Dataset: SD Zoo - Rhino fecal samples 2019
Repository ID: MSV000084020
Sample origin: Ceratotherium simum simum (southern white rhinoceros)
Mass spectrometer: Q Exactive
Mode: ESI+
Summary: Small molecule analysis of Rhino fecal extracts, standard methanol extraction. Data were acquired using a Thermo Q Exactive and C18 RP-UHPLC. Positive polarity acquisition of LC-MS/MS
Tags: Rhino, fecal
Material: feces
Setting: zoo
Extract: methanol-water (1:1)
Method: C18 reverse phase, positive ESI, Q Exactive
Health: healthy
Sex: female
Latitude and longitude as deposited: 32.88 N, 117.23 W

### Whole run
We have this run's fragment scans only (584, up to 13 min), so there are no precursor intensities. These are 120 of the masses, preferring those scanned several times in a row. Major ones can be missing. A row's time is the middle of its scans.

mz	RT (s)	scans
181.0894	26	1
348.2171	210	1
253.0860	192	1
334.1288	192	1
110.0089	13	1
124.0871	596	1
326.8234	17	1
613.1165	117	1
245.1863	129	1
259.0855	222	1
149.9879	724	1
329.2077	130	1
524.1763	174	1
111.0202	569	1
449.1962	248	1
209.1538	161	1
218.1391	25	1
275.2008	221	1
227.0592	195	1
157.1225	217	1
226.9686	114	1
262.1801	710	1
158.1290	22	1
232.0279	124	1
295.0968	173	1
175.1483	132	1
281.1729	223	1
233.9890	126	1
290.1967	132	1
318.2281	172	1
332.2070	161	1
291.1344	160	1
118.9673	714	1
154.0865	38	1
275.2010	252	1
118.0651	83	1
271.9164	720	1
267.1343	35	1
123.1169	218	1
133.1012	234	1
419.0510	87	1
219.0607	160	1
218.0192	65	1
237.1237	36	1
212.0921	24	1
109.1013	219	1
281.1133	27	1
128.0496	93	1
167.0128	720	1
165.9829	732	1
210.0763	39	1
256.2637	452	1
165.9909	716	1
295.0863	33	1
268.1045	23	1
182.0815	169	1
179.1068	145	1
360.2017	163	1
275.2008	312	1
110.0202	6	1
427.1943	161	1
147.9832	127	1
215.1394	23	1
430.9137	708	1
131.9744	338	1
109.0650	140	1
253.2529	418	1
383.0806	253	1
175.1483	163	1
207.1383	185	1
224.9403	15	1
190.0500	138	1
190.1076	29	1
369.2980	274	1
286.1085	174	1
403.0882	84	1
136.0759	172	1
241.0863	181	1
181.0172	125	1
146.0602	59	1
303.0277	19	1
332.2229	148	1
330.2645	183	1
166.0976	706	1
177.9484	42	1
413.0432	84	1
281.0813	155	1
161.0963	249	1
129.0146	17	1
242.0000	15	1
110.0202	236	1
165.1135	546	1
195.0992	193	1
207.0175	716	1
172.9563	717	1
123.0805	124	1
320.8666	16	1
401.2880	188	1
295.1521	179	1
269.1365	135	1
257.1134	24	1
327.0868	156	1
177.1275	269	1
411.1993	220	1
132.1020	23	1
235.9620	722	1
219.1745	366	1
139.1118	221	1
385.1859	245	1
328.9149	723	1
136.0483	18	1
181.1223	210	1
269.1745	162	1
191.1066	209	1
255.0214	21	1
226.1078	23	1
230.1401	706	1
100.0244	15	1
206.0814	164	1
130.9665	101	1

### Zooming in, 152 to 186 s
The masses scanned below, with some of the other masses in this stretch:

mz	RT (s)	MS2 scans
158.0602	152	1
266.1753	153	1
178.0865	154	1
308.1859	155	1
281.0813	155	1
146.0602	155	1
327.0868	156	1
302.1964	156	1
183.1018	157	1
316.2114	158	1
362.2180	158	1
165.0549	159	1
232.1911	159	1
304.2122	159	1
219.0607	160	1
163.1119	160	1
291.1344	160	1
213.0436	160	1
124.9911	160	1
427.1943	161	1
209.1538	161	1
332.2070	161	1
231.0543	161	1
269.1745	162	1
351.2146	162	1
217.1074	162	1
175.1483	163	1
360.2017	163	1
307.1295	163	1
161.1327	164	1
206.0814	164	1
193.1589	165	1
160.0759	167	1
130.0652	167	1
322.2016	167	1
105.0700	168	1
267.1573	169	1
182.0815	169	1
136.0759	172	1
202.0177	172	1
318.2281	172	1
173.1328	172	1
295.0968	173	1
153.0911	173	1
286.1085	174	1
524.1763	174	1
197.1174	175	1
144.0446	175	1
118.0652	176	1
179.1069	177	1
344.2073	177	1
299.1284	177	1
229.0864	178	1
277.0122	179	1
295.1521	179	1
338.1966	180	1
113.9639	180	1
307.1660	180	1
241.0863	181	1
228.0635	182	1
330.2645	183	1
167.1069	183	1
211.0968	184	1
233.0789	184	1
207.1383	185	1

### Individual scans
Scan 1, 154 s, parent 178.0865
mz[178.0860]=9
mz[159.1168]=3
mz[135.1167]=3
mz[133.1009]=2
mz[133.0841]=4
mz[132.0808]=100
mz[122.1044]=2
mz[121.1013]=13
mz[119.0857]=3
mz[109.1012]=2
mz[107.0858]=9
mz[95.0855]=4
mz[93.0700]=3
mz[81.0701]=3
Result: Ion C10H12NO2+, likely [M+H]+ of C10H11NO2; structure open.
Chance of each structure for C10H11NO2 [M+H]+:
  1,2,3,4-Tetrahydroisoquinoline-3-carboxylic acid, O=C(O)C1Cc2ccccc2CN1 (11%)
  O=C(O)C1NCCc2ccccc21 (3%)
  something else (86%)
Assigned peaks:
  178.0860 = C10H12NO2+ precursor
  132.0808 = C9H10N+ (loss of CH2O2)
  107.0858 = C8H11+ (loss of C2HNO2)
  95.0855 = C7H11+ (loss of C3HNO2)

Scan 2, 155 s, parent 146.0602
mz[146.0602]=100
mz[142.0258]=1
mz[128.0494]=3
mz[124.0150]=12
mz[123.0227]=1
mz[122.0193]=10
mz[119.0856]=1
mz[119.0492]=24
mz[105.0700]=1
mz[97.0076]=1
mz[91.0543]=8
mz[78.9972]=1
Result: Ion formula C9H8NO+; adduct and structure open.
Assigned peaks:
  146.0602 = C9H8NO+ precursor
  128.0494 = C9H6N+ (loss of H2O)
  119.0492 = C8H7O+ (loss of HCN)
  91.0543 = C7H7+ (loss of C2HNO)

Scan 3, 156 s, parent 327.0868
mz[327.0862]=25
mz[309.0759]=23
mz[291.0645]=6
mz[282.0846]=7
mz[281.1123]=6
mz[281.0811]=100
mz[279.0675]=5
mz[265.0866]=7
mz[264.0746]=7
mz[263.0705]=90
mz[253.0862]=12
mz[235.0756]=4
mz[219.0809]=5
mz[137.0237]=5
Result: Ion C18H15O6+, likely [M+H]+ of C18H14O6; structure open.
Assigned peaks:
  327.0862 = C18H15O6+ precursor
  309.0759 = C18H13O5+ (loss of H2O)
  281.0811 = C17H13O4+ (loss of CH2O2)
  265.0866 = C17H13O3+ (loss of CH2O3)
  263.0705 = C17H11O3+ (loss of CH2O2 + H2O)
  253.0862 = C16H13O3+ (loss of C2H2O3)
  219.0809 = C16H11O+
  137.0237 = C7H5O3+

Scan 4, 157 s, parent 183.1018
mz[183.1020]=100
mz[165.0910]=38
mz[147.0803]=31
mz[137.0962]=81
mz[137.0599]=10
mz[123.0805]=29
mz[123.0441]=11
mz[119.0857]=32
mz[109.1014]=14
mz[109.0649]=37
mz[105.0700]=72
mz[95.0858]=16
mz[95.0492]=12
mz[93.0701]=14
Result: Ion C10H15O3+, likely [M+H]+ of C10H14O3; structure open.
Assigned peaks:
  183.1020 = C10H15O3+ precursor
  165.0910 = C10H13O2+ (loss of H2O)
  147.0803 = C10H11O+ (loss of 2 H2O)
  137.0962 = C9H13O+ (loss of CH2O2)
  137.0599 = C8H9O2+ (loss of C2H6O)
  123.0805 = C8H11O+ (loss of C2H4O2)
  123.0441 = C7H7O2+ (loss of C3H8O)
  119.0857 = C9H11+ (loss of CH2O2 + H2O)
  109.1014 = C8H13+ (loss of C2H2O3)
  109.0649 = C7H9O+ (loss of C3H6O2)
  105.0700 = C8H9+ (loss of C2H6O3)
  95.0858 = C7H11+ (loss of C3H4O3)
  95.0492 = C6H7O+ (loss of C4H8O2)
  93.0701 = C7H9+ (loss of C3H6O3)

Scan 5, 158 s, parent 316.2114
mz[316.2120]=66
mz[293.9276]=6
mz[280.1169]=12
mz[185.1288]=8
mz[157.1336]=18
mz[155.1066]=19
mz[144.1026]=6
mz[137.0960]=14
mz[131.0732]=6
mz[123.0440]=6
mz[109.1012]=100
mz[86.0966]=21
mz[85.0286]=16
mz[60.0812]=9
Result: A weak lead: CAR 9:1;O, C16H29NO5, [M+H]+.
Assigned peaks:
  316.2120 = C16H30NO5+ precursor
  155.1066 = C9H15O2+
  144.1026 = C7H14NO2+
  137.0960 = C9H13O+
  123.0440 = C7H7O2+
  109.1012 = C8H13+
  86.0966 = C5H12N+
  85.0286 = C4H5O2+
  60.0812 = C3H10N+

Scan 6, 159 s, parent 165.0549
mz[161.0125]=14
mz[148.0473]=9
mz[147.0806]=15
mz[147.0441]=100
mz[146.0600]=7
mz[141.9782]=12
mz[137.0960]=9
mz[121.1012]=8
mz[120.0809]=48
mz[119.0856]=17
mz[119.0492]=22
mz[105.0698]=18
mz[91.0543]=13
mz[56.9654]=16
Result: Precursor loses H2O to 147.0441, CH2O2 to 119.0492, C2H2O3 to 91.0543. Fragments with one fitting formula: 105.0698 C8H9+, 91.0543 C7H7+. No formula scored well. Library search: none.

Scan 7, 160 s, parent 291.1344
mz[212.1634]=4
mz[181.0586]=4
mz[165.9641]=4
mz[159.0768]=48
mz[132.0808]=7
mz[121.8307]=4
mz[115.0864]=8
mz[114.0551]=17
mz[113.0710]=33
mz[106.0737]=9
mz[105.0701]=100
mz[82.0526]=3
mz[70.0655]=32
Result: Tentative composition C15H19N2O4+.
Assigned peaks:
  159.0768 = C6H11N2O3+
  132.0808 = C9H10N+
  115.0864 = C5H11N2O+
  114.0551 = C5H8NO2+
  113.0710 = C5H9N2O+
  105.0701 = C8H9+
  70.0655 = C4H8N+

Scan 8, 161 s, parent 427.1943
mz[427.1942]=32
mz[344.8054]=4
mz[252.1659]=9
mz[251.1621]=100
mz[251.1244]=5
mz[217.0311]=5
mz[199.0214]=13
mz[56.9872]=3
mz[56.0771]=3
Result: Ion C19H32NaO9+, likely [M+Na]+ of C19H32O9; structure open.
Assigned peaks:
  427.1942 = C19H32NaO9+ precursor
  251.1621 = C13H24NaO3+
  217.0311 = C6H10NaO7+
  199.0214 = C6H8NaO6+

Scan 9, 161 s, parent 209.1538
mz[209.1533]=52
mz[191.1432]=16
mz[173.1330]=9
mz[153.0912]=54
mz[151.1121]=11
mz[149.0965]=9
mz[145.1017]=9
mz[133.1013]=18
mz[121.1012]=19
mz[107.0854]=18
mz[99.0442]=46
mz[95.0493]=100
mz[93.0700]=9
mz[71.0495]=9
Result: Ion formula C13H21O2+; adduct and structure open.
Assigned peaks:
  209.1533 = C13H21O2+ precursor
  191.1432 = C13H19O+ (loss of H2O)
  173.1330 = C13H17+ (loss of 2 H2O)
  153.0912 = C9H13O2+ (loss of C4H8)
  151.1121 = C10H15O+ (loss of C3H6O)
  149.0965 = C10H13O+ (loss of C3H8O)
  145.1017 = C11H13+
  133.1013 = C10H13+ (loss of C3H8O2)
  121.1012 = C9H13+ (loss of C4H8O2)
  107.0854 = C8H11+
  99.0442 = C5H7O2+
  95.0493 = C6H7O+
  93.0700 = C7H9+
  71.0495 = C4H7O+

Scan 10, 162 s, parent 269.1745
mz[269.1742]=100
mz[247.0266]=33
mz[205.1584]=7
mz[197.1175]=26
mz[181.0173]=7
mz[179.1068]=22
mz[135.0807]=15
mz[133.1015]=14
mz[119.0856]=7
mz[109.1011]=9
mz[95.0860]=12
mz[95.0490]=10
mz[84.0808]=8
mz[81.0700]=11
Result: Precursor loses CH2O2 + H2O to 205.1584. Fragments with one fitting formula: 135.0807 C9H11O+, 133.1015 C10H13+, 119.0856 C9H11+, 109.1011 C8H13+, 95.0860 C7H11+, 95.0490 C6H7O+, 84.0808 C5H10N+, 81.0700 C6H9+. Commonly read as 84.0808 (lysine or pipecolate immonium), though other structures fit. No formula scored well. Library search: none.

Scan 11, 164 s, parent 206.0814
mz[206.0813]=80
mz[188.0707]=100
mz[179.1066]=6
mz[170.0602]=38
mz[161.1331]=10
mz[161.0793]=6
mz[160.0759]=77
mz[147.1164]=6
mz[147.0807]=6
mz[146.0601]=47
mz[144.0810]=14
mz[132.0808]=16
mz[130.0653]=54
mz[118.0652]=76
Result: C11H11NO3, seen as [M+H]+. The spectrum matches Indolelactic acid, O=C(O)C(O)Cc1c[nH]c2ccccc12 (MSI level 2). Belongs to Organoheterocyclic compounds > Indoles and derivatives.
Assigned peaks:
  206.0813 = C11H12NO3+ precursor
  188.0707 = C11H10NO2+ (loss of H2O)
  170.0602 = C11H8NO+ (loss of 2 H2O)
  160.0759 = C10H10NO+ (loss of CH2O2)
  146.0601 = C9H8NO+ (loss of C2H4O2)
  144.0810 = C10H10N+ (loss of CH2O3)
  132.0808 = C9H10N+ from *Cc1c[nH]c2ccccc12
  130.0653 = C9H8N+ indolylmethyl (quinolinium)
  118.0652 = C8H8N+ from *c1c[nH]c2ccccc12

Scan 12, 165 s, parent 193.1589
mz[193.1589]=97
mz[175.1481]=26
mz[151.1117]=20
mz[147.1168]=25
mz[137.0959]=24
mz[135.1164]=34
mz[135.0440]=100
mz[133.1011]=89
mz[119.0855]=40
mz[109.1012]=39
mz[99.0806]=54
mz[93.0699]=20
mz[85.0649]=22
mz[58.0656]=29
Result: Ion C13H21O+, likely [M+H]+ of C13H20O; structure open.
Chance of each structure for C13H20O [M+H]+:
  Ionone, CC(=O)C=CC1C(C)=CCCC1(C)C (24%)
  something else (76%)
Assigned peaks:
  193.1589 = C13H21O+ precursor
  175.1481 = C13H19+ (loss of H2O)
  151.1117 = C10H15O+ (loss of C3H6)
  147.1168 = C11H15+ (loss of C2H6O)
  137.0959 = C9H13O+ (loss of C4H8)
  135.1164 = C10H15+ (loss of C3H6O)
  133.1011 = C10H13+ (loss of C3H8O)
  119.0855 = C9H11+ (loss of C4H10O)
  109.1012 = C8H13+ (loss of C5H8O)
  99.0806 = C6H11O+ (loss of C7H10)
  93.0699 = C7H9+
  85.0649 = C5H9O+

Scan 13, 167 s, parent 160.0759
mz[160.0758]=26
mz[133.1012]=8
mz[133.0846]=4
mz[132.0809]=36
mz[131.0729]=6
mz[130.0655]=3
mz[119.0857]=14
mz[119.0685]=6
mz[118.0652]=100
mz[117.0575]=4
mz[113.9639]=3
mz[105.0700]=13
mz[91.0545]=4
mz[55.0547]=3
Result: Ion formula C10H10NO+; adduct and structure open. Possibly formed in the source.
Assigned peaks:
  160.0758 = C10H10NO+ precursor
  132.0809 = C9H10N+ (loss of CO)
  118.0652 = C8H8N+ (loss of C2H2O)
  105.0700 = C8H9+ (loss of C2HNO)

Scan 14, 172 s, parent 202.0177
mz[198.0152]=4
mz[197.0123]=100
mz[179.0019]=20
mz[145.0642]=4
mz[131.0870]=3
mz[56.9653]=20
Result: Likely calcium adduct ion: CaC9H8NO2+.

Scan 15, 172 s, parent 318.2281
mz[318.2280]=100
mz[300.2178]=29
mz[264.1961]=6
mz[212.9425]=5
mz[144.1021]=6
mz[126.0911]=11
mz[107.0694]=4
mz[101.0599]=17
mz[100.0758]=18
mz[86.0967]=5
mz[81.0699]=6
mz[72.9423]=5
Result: Ion C16H32NO5+, likely [M+H]+ of C16H31NO5; structure open.
Assigned peaks:
  318.2280 = C16H32NO5+ precursor
  300.2178 = C16H30NO4+ (loss of H2O)
  264.1961 = C16H26NO2+ (loss of 3 H2O)
  144.1021 = C7H14NO2+
  126.0911 = C7H12NO+
  107.0694 = C4H11O3+
  101.0599 = C5H9O2+
  100.0758 = C5H10NO+
  86.0967 = C5H12N+
  81.0699 = C6H9+

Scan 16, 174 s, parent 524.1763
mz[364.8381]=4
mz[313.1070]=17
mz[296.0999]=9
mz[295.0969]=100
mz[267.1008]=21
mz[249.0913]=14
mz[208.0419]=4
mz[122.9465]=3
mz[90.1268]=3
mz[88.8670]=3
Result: Ion C24H30NO12+, likely [M+NH4]+ of C24H26O12; structure open.
Assigned peaks:
  313.1070 = C18H17O5+
  295.0969 = C18H15O4+
  267.1008 = C17H15O3+
  249.0913 = C17H13O2+

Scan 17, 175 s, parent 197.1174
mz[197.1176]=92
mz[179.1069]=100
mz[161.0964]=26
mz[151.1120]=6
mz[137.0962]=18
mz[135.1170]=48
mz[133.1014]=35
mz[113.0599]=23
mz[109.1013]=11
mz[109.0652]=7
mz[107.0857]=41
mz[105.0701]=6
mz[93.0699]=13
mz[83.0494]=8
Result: [M+H]+, C11H16O3, CC1(C)CC(O)CC2(C)OC(=O)C=C12, Loliolide [level 2] Isomers are not excluded.
Assigned peaks:
  197.1176 = C11H17O3+ precursor
  179.1069 = C11H15O2+ (loss of H2O)
  161.0964 = C11H13O+ (loss of 2 H2O)
  151.1120 = C10H15O+ (loss of CH2O2)
  137.0962 = C9H13O+ (loss of C2H4O2)
  135.1170 = C10H15+ (loss of CH2O3)
  133.1014 = C10H13+ (loss of CH2O2 + H2O)
  113.0599 = C6H9O2+ (loss of C5H8O)
  109.1013 = C8H13+ (loss of C3H4O3)
  109.0652 = C7H9O+ (loss of C4H8O2)
  107.0857 = C8H11+ (loss of C3H6O3)
  105.0701 = C8H9+ (loss of C3H8O3)
  93.0699 = C7H9+
  83.0494 = C5H7O+

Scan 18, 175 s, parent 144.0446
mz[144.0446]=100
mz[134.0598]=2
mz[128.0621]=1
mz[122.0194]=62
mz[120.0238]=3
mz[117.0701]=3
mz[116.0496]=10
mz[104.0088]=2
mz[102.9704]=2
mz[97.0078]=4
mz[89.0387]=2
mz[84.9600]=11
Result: Ion formula C9H6NO+; adduct and structure open. Another ion of the same compound would help confirm this.

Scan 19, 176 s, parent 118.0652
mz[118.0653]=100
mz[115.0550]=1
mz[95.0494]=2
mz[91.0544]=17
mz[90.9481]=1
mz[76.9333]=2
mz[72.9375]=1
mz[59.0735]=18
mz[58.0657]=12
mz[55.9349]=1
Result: Ion formula C8H8N+; adduct and structure open.

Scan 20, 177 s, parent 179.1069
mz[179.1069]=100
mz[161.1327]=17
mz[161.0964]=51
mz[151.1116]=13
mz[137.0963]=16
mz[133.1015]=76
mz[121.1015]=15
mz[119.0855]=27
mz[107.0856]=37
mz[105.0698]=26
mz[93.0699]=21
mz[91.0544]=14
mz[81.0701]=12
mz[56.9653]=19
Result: Elutes with scan 17, and the two masses fit one molecule, C11H16O3, as [M+H]+ there and [M+H-H2O]+ here. The ion is then C11H15O2+.
Assigned peaks:
  179.1069 = C11H15O2+ precursor
  161.0964 = C11H13O+ (loss of H2O)
  151.1116 = C10H15O+ (loss of CO)
  137.0963 = C9H13O+ (loss of C2H2O)
  133.1015 = C10H13+ (loss of CH2O2)
  121.1015 = C9H13+ (loss of C2H2O2)
  119.0855 = C9H11+ (loss of C2H4O2)
  107.0856 = C8H11+ (loss of C3H4O2)
  105.0698 = C8H9+ (loss of C3H6O2)
  93.0699 = C7H9+ (loss of C4H6O2)
  91.0544 = C7H7+ (loss of C4H8O2)
  81.0701 = C6H9+ (loss of C5H6O2)

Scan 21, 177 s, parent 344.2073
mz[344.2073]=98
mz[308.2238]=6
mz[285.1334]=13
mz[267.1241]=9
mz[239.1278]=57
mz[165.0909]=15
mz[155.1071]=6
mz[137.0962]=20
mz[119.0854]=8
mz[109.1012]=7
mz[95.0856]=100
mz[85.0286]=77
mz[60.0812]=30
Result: Fragments are those of a acylcarnitine. Mass fits CAR 10:2;O2, C17H29NO6, as [M+H]+. Only the carbons, unsaturation and extra oxygens of the chain are known.
Assigned peaks:
  344.2073 = C17H30NO6+ precursor
  285.1334 = C14H21O6+ (loss of C3H9N)
  239.1278 = C13H19O4+
  165.0909 = C10H13O2+
  155.1071 = C9H15O2+
  137.0962 = C9H13O+
  119.0854 = C9H11+
  109.1012 = C8H13+
  95.0856 = C7H11+
  85.0286 = C4H5O2+
  60.0812 = C3H10N+

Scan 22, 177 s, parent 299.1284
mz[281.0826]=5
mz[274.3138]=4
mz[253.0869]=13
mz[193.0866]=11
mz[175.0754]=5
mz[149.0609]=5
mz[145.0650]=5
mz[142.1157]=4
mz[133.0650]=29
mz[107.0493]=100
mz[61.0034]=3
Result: Ion C18H19O4+, likely [M+H]+ of C18H18O4; structure open.
Assigned peaks:
  253.0869 = C16H13O3+ (loss of C2H6O)
  193.0866 = C11H13O3+
  175.0754 = C11H11O2+
  145.0650 = C10H9O+
  133.0650 = C9H9O+
  107.0493 = C7H7O+

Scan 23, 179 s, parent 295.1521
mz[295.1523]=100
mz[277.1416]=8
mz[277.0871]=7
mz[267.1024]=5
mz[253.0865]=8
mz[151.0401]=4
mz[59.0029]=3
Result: Tentative composition C14H24NaO5+. A better scan would help confirm this.

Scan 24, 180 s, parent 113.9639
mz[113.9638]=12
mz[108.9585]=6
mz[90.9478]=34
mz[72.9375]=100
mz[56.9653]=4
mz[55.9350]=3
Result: Likely iron adduct ion: FeC2H4NO+.

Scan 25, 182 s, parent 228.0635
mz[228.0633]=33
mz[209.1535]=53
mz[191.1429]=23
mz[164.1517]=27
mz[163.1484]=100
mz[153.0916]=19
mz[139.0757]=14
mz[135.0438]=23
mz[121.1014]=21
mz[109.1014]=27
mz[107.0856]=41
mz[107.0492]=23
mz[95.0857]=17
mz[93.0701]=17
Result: Fragments with one fitting formula: 107.0492 C7H7O+, 93.0701 C7H9+. No formula scored well. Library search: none.

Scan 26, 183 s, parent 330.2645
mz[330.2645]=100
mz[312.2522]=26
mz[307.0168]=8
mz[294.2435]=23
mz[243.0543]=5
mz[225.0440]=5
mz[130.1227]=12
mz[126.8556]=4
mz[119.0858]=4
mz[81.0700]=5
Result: Ion formula C18H36NO4+; adduct and structure open.

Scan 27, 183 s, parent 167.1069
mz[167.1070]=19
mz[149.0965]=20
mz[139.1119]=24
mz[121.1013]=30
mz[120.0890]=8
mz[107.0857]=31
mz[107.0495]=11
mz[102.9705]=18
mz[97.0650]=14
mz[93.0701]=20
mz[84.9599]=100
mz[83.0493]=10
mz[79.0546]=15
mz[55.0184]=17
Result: Ion formula C10H15O2+; adduct and structure open.
Assigned peaks:
  167.1070 = C10H15O2+ precursor
  149.0965 = C10H13O+ (loss of H2O)
  139.1119 = C9H15O+ (loss of CO)
  121.1013 = C9H13+ (loss of CH2O2)
  107.0857 = C8H11+ (loss of C2H4O2)
  107.0495 = C7H7O+ (loss of C3H8O)
  97.0650 = C6H9O+ (loss of C4H6O)
  93.0701 = C7H9+ (loss of C3H6O2)
  83.0493 = C5H7O+ (loss of C5H8O)
  79.0546 = C6H7+ (loss of C4H8O2)
  55.0184 = C3H3O+

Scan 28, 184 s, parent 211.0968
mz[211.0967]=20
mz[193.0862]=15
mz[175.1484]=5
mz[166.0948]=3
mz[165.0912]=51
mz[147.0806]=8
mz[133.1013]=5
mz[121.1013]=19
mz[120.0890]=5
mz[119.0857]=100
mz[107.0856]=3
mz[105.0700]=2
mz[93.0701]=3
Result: Ion C11H15O4+, likely [M+H]+ of C11H14O4; structure open.
Assigned peaks:
  211.0967 = C11H15O4+ precursor
  193.0862 = C11H13O3+ (loss of H2O)
  165.0912 = C10H13O2+ (loss of CH2O2)
  147.0806 = C10H11O+ (loss of CH2O2 + H2O)
  133.1013 = C10H13+ (loss of CH2O4)
  121.1013 = C9H13+ (loss of C2H2O4)
  119.0857 = C9H11+ (loss of C2H4O4)

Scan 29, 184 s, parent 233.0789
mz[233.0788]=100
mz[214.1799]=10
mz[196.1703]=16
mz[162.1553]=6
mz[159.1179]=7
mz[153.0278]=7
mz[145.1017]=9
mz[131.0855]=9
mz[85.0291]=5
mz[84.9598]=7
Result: Comes out with scan 28, and the two masses fit one molecule, C11H14O4, as [M+H]+ there and [M+Na]+ here. That would make the ion C11H14NaO4+.

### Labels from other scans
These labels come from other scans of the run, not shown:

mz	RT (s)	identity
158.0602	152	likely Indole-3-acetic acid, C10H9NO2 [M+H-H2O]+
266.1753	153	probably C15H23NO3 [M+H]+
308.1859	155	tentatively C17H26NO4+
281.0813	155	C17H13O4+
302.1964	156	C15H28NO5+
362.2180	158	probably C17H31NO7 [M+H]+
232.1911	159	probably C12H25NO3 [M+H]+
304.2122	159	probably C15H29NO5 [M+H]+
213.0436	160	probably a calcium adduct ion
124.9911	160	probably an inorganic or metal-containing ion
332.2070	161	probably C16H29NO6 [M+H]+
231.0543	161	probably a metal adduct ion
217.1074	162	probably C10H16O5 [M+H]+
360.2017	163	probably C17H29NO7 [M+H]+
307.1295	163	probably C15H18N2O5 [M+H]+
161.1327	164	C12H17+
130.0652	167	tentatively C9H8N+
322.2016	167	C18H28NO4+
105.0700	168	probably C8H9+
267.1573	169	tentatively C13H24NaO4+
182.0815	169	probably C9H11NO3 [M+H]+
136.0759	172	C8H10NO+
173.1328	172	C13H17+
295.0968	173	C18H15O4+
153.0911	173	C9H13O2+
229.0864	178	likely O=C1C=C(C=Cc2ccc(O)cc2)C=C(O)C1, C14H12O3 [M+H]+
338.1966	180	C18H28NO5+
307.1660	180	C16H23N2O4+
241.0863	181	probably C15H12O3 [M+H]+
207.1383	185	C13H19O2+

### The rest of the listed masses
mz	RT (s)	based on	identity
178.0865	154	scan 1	probably C10H11NO2 [M+H]+
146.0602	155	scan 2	C9H8NO+
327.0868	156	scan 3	probably C18H14O6 [M+H]+
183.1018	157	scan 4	probably C10H14O3 [M+H]+
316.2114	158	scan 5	tentatively CAR 9:1;O, C16H29NO5 [M+H]+
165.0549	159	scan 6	unknown
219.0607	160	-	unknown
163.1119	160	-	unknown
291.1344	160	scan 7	tentatively C15H19N2O4+
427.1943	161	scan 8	probably C19H32O9 [M+Na]+
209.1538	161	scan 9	C13H21O2+
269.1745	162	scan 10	unknown
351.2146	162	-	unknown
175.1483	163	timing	probably [M+H-H2O]+ of the molecule that gives 193.1589 (C13H20O)
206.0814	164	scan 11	putatively Indolelactic acid, C11H11NO3 [M+H]+
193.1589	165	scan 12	probably C13H20O [M+H]+
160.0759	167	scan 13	C10H10NO+
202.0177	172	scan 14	probably a calcium adduct ion
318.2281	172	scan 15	probably C16H31NO5 [M+H]+
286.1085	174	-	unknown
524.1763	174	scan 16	probably C24H26O12 [M+NH4]+
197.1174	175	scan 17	putatively Loliolide, C11H16O3 [M+H]+
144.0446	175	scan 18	probably C9H6NO+
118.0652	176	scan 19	probably C8H8N+
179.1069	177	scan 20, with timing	probably [M+H-H2O]+ of the molecule that gives 197.1174 (putatively Loliolide)
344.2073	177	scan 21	CAR 10:2;O2, C17H29NO6 [M+H]+
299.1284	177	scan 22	probably C18H18O4 [M+H]+
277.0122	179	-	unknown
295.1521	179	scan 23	tentatively C14H24NaO5+
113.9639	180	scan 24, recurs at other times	probably an iron adduct ion (perhaps background, or a peak's tail)
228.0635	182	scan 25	unknown
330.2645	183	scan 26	probably C18H36NO4+
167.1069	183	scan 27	C10H15O2+
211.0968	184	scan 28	probably C11H14O4 [M+H]+
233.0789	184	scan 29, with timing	probably [M+Na]+ of the molecule that gives 211.0968 (C11H14O4)

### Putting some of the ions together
- At 165 s, 2 masses probably come from one molecule, C13H20O: 193.1589 [M+H]+ and 175.1483 [M+H-H2O]+.
- At 175 s, 2 masses probably come from one molecule, putatively Loliolide (C11H16O3): 197.1174 [M+H]+ and 179.1069 [M+H-H2O]+.
- At 184 s, 2 masses probably come from one molecule, C11H14O4: 211.0968 [M+H]+ and 233.0789 [M+Na]+.